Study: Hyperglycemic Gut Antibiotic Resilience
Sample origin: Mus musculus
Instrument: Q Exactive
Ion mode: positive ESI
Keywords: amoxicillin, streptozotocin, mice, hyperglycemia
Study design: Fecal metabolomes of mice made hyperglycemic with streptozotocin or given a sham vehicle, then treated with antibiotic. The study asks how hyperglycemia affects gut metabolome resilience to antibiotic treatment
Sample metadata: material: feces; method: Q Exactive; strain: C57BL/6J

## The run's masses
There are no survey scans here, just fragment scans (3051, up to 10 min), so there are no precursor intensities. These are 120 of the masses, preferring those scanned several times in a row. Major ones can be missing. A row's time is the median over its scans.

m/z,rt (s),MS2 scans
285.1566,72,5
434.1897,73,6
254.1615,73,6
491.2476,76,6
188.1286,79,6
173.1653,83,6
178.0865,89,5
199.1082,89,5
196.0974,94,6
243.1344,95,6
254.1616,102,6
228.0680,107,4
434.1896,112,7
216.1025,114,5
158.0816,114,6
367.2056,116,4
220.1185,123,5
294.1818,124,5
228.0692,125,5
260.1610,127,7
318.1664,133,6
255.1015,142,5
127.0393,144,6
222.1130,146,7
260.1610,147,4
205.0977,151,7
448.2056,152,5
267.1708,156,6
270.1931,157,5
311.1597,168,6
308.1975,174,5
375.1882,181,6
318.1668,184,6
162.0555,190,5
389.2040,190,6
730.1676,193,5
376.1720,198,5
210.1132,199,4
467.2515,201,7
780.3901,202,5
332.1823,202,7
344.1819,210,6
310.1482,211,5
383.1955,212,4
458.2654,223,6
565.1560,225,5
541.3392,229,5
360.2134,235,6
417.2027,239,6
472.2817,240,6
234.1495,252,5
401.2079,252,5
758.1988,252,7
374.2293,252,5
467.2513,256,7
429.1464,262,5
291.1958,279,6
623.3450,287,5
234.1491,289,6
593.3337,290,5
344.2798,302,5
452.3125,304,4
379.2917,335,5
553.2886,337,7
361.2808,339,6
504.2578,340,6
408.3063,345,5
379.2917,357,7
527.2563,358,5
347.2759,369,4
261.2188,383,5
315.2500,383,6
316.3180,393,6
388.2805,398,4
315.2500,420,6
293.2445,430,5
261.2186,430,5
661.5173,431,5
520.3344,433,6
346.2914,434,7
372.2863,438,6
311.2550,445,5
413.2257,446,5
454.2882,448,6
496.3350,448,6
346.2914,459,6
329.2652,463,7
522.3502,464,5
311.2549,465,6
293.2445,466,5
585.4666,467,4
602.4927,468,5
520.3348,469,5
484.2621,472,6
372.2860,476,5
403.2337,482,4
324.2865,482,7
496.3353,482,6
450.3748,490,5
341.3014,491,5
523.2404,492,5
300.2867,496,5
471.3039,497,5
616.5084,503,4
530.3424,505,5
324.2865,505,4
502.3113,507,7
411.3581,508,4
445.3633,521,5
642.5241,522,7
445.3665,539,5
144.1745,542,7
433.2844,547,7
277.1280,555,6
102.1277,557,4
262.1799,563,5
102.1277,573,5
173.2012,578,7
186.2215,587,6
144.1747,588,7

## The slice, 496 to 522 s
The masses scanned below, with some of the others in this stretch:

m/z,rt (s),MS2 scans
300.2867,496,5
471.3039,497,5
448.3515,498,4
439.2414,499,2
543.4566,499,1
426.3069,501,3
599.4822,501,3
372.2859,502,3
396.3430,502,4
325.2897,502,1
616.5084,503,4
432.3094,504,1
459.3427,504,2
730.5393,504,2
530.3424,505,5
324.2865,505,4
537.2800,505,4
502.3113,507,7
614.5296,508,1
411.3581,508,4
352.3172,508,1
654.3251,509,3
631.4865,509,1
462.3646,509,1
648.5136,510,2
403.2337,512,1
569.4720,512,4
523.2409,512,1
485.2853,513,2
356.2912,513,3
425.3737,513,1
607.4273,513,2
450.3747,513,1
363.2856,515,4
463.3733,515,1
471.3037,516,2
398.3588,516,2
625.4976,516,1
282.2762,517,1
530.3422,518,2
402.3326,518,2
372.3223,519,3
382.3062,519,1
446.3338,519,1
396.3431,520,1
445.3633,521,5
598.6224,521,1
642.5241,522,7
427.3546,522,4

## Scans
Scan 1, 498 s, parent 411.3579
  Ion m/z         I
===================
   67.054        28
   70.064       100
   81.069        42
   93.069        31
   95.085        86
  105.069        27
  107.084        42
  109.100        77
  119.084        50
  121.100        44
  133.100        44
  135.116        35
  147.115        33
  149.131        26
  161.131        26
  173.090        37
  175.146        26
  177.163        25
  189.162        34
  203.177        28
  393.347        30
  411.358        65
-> Best formula C24H46N2O3 as [M+H]+; not identified further.

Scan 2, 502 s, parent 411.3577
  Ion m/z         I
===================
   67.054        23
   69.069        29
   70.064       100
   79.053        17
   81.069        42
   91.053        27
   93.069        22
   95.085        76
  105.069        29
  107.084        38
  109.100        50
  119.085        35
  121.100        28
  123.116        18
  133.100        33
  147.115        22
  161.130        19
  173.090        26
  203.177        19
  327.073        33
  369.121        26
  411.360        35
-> Ion C24H47N2O3+; neutral C24H46N2O3, RDBE 3; structure open.

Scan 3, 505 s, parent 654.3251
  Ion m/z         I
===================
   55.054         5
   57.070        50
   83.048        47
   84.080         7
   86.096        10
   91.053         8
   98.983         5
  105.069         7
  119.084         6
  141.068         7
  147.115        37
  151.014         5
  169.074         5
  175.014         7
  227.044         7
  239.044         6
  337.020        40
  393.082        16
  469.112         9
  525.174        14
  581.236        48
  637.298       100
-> Neutral losses: NH3 to 637.298. Tentative composition C33H54NO8P2+. A better scan would help confirm this. (p = 0.67).
Ranked candidates for C33H50O8P2 [M+NH4]+: CC(C)(C)c1ccc(OP2(=O)OCC3(CO2)COP(=O)(Oc2ccc(C(C)(C)C)cc2C(C)(C)C)OC3)c(C(C)(C)C)c1, p=0.32 | other, p=0.68

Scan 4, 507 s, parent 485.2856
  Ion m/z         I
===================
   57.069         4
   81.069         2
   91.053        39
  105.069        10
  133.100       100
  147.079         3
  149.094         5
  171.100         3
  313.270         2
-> Tentative composition C29H41O6+. This ion alone may not settle the call. (p = 0.84)

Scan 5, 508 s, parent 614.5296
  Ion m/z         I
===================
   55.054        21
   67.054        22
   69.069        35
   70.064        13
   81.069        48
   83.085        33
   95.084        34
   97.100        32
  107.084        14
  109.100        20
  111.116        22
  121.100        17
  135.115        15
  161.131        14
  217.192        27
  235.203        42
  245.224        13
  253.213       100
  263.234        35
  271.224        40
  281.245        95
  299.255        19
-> Tentative composition C36H72NO6+. This ion alone may not settle the call. (p = 0.66)

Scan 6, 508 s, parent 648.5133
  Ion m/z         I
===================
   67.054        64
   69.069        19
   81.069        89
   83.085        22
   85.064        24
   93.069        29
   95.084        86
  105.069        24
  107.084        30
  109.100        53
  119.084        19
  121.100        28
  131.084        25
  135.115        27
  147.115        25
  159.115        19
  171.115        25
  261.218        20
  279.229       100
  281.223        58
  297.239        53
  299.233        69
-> Fragment formulas: 279.229 C18H31O2+, 81.069 C6H9+. C39H70NO6+; most likely C39H66O6 as [M+NH4]+. No structure assigned. (p = 0.85)

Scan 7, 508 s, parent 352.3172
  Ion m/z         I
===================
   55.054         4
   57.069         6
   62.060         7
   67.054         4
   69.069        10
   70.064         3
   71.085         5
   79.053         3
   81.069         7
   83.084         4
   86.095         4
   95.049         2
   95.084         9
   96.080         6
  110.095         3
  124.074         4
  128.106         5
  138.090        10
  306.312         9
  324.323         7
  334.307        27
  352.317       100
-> Fragments: 334.307 C22H40NO+, 306.312 C21H40N+, 138.090 C8H12NO+, 95.084 C7H11+, 81.069 C6H9+, 69.069 C5H9+. Ion formula C22H42NO2+; adduct and structure open. (p = 0.99)

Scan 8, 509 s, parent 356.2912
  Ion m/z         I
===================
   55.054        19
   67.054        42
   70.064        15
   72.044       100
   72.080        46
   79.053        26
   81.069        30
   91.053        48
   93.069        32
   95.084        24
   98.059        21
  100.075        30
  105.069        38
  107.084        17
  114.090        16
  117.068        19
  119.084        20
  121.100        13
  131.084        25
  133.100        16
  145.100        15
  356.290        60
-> Assigned product ions: 91.053 C7H7+, 72.044 C3H6NO+. A weak lead: FA 22:6 amide of dimethylamine, C24H37NO, [M+H]+. (p = 0.58)

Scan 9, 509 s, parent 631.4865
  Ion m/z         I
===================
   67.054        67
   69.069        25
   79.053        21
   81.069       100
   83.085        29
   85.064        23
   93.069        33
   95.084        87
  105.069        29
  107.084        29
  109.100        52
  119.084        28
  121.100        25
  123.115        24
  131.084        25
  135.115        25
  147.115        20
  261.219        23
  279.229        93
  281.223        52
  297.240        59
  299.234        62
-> Comes out with scan 6, and the two masses fit one molecule, C39H66O6, as [M+NH4]+ there and [M+H]+ here. From this scan alone: By mass alone: 83.085 C6H11+, 69.069 C5H9+. No confident formula. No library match.

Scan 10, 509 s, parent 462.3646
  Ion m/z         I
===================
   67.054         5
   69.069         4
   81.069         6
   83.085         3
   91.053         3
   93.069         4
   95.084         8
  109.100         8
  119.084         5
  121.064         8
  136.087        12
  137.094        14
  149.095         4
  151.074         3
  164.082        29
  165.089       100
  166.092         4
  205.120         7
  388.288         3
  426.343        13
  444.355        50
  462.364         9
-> Neutral losses: H2O to 444.355, 2 H2O to 426.343. Tentative formulas, best first: C27H48N3O3+ 0.20. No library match.

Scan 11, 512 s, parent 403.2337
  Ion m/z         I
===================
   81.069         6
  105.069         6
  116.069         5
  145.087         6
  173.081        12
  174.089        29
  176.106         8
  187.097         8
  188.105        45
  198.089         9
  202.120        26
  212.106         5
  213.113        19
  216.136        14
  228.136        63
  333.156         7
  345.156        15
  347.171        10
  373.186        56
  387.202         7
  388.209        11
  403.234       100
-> Neutral losses: C4H8 to 347.171. By mass alone: 116.069 C5H10NO2+. Tentative formulas, best first: C20H35O8+ 0.39. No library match.

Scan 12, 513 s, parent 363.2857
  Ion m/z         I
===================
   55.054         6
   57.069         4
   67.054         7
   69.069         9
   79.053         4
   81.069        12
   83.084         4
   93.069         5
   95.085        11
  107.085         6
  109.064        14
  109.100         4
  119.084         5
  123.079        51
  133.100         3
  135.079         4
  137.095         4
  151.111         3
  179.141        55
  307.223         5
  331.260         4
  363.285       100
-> Peaks explained: 179.141 C12H19O+, 123.079 C8H11O+. Tentatively methyl 11-(3,4-dimethyl-5-pentylfuran-2-yl)undec-10-enoate, CCCCCc1oc(C=CCCCCCCCCC(=O)OC)c(C)c1C or a related isomer (C23H38O3, [M+H]+). (p = 0.57)

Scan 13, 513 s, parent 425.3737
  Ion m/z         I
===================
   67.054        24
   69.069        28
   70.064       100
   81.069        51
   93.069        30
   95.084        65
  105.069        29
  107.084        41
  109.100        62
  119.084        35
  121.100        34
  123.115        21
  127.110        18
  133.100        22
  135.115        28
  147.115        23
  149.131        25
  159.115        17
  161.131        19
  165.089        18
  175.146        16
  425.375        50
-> Assigned ions: 121.100 C9H13+, 119.084 C9H11+, 109.100 C8H13+, 107.084 C8H11+, 95.084 C7H11+, 81.069 C6H9+. Level 4: C30H49O+.

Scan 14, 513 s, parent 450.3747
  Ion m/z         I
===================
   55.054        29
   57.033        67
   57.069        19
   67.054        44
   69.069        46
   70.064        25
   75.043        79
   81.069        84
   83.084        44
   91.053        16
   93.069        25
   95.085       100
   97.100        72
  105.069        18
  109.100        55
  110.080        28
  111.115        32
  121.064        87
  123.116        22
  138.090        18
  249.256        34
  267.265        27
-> Assigned product ions: 121.064 C8H9O+, 95.085 C7H11+. Ion formula C24H52NO6+; adduct and structure open. (p = 0.98)

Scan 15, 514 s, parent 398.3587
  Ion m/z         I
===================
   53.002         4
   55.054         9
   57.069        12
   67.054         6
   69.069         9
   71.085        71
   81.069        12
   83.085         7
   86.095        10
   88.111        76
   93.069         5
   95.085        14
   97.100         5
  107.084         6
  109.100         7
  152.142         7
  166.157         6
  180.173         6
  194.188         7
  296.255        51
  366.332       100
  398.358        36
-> Neutral losses: CH4O to 366.332. Tentative formulas, best first: C24H48NO3+ 0.84. If right, neutral C24H47NO3, [M+H]+. If C24H48NO3+: assigned product ions: 366.332 C23H44NO2+, 296.255 C18H34NO2+, 88.111 C5H14N+, 71.085 C5H11+. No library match.

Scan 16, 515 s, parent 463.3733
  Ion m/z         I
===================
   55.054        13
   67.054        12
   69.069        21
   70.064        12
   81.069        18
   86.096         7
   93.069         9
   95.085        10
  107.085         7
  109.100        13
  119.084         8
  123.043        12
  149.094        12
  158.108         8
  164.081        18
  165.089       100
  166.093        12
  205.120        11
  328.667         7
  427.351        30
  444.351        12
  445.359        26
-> Neutral losses: H2O to 445.359, 2 H2O to 427.351. By mass alone: 86.096 C5H12N+, 70.064 C4H8N+, 69.069 C5H9+, 55.054 C4H7+. Tentative formulas, best first: C24H51N2O6+ 0.28. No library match.

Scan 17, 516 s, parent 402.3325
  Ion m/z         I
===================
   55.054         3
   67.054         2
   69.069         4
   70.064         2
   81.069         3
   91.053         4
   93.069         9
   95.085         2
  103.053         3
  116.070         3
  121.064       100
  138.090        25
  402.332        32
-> C26H44NO2+; most likely C26H43NO2 as [M+H]+. No structure assigned. A better scan would help confirm this. (p = 0.72)

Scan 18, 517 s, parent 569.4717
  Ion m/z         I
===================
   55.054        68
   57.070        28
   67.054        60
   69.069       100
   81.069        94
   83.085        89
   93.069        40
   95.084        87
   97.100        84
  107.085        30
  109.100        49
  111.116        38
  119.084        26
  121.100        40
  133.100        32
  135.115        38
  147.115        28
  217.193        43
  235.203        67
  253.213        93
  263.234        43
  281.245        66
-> By mass alone: 111.116 C8H15+, 97.100 C7H13+, 83.085 C6H11+, 69.069 C5H9+, 55.054 C4H7+. No confident formula. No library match.

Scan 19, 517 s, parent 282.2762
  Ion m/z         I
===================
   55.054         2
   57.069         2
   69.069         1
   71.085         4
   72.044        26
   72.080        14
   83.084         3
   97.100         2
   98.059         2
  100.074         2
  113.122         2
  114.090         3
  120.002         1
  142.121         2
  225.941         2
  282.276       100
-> C18H36NO+; most likely C18H35NO as [M+H]+. No structure assigned. (p = 0.94)

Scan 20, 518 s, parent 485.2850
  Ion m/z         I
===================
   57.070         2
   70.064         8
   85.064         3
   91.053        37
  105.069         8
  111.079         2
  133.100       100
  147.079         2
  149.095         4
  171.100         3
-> Tentative composition C29H41O6+. This ion alone may not settle the call. (p = 0.77)

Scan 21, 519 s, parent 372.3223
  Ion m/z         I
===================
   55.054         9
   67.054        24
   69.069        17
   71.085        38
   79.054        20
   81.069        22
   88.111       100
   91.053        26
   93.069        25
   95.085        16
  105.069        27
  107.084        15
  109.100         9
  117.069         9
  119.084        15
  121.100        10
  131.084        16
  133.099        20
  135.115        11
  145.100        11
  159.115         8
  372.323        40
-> Fragments: 105.069 C8H9+, 88.111 C5H14N+, 71.085 C5H11+. Ion formula C25H42NO+; adduct and structure open. (p = 1.00).
Ranked candidates: amylamine-C20:5, CCC=CCC=CCC=CCC=CCC=CCCCC(=O)NCCCCC as [M+H]+, p=0.07 | CCCCCNC(=O)CCCC=CCC=CCC=CC=CC(O)CCCCC as [M+H-H2O]+ (in silico), p=0.06 | other, p=0.87

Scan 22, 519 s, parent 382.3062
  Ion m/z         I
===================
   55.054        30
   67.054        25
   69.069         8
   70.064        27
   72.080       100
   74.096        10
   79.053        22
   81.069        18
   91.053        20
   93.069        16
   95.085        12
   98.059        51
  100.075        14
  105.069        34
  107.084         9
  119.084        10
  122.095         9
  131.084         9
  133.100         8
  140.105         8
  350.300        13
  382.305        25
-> A weak lead: FA 22:6 amide of pyrrolidine, C26H39NO, [M+H]+. A better scan would help confirm this. (p = 0.74)

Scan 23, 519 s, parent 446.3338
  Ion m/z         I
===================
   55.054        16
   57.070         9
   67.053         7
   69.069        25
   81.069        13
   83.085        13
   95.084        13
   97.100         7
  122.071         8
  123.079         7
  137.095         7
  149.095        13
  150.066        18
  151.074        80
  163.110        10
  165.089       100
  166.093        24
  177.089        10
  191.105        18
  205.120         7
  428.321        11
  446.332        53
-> Neutral losses: H2O to 428.321. By mass alone: 97.100 C7H13+, 83.085 C6H11+, 69.069 C5H9+, 57.070 C4H9+, 55.054 C4H7+. No confident formula. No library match.

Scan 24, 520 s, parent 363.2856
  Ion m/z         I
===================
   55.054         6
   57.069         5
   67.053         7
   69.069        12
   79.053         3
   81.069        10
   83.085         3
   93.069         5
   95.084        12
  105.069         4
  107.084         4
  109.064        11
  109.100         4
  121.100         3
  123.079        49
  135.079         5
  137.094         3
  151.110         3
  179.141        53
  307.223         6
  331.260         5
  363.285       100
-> Peaks explained: 179.141 C12H19O+, 123.079 C8H11O+, 95.084 C7H11+, 69.069 C5H9+. Ion formula C23H39O3+; adduct and structure open. (p = 1.00)

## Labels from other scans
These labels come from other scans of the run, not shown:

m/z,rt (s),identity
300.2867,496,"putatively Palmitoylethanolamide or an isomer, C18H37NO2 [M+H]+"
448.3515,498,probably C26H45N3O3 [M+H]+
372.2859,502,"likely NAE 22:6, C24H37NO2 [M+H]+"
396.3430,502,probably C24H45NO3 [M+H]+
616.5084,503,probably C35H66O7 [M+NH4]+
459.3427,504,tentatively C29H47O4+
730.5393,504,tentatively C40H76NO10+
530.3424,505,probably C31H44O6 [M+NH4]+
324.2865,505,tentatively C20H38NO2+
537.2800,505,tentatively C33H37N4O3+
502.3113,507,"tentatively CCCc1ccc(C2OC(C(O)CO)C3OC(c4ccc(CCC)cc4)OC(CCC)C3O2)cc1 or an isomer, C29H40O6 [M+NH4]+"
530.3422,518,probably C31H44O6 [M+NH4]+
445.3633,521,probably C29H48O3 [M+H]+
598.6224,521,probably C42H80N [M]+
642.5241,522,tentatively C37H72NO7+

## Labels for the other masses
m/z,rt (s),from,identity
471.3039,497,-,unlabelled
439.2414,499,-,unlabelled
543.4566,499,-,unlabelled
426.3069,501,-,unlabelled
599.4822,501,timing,probably [M+H]+ of the molecule that gives 616.5084 (C35H66O7)
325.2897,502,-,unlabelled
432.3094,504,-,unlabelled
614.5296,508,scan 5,tentatively C36H72NO6+
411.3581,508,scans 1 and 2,probably C24H46N2O3 [M+H]+
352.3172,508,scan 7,C22H42NO2+
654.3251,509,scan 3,tentatively C33H54NO8P2+
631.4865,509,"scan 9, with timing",probably [M+H]+ of the molecule that gives 648.5136 (C39H66O6)
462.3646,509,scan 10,unlabelled
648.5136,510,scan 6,probably C39H66O6 [M+NH4]+
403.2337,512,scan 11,unlabelled
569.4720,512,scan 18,unlabelled
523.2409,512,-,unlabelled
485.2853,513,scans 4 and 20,tentatively C29H41O6+
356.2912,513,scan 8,"tentatively FA 22:6 amide of dimethylamine, C24H37NO [M+H]+"
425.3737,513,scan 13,C30H49O+
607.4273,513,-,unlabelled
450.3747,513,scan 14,C24H52NO6+
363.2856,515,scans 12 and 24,"tentatively methyl 11-(3,4-dimethyl-5-pentylfuran-2-yl)undec-10-enoate or an isomer, C23H38O3 [M+H]+"
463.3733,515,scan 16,unlabelled
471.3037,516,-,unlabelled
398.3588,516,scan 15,unlabelled
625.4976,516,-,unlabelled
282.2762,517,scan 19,probably C18H35NO [M+H]+
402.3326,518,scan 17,probably C26H43NO2 [M+H]+
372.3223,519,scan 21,C25H42NO+
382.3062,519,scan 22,"tentatively FA 22:6 amide of pyrrolidine, C26H39NO [M+H]+"
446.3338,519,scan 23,unlabelled
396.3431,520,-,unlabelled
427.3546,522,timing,probably [M+H-H2O]+ of the molecule that gives 445.3633 (C29H48O3)

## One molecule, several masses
- At 503 s, 2 masses probably come from one molecule, C35H66O7: 616.5084 [M+NH4]+ and 599.4822 [M+H]+.
- At 510 s, 2 masses probably come from one molecule, C39H66O6: 648.5136 [M+NH4]+ and 631.4865 [M+H]+.
- At 521 s, 2 masses probably come from one molecule, C29H48O3: 445.3633 [M+H]+ and 427.3546 [M+H-H2O]+.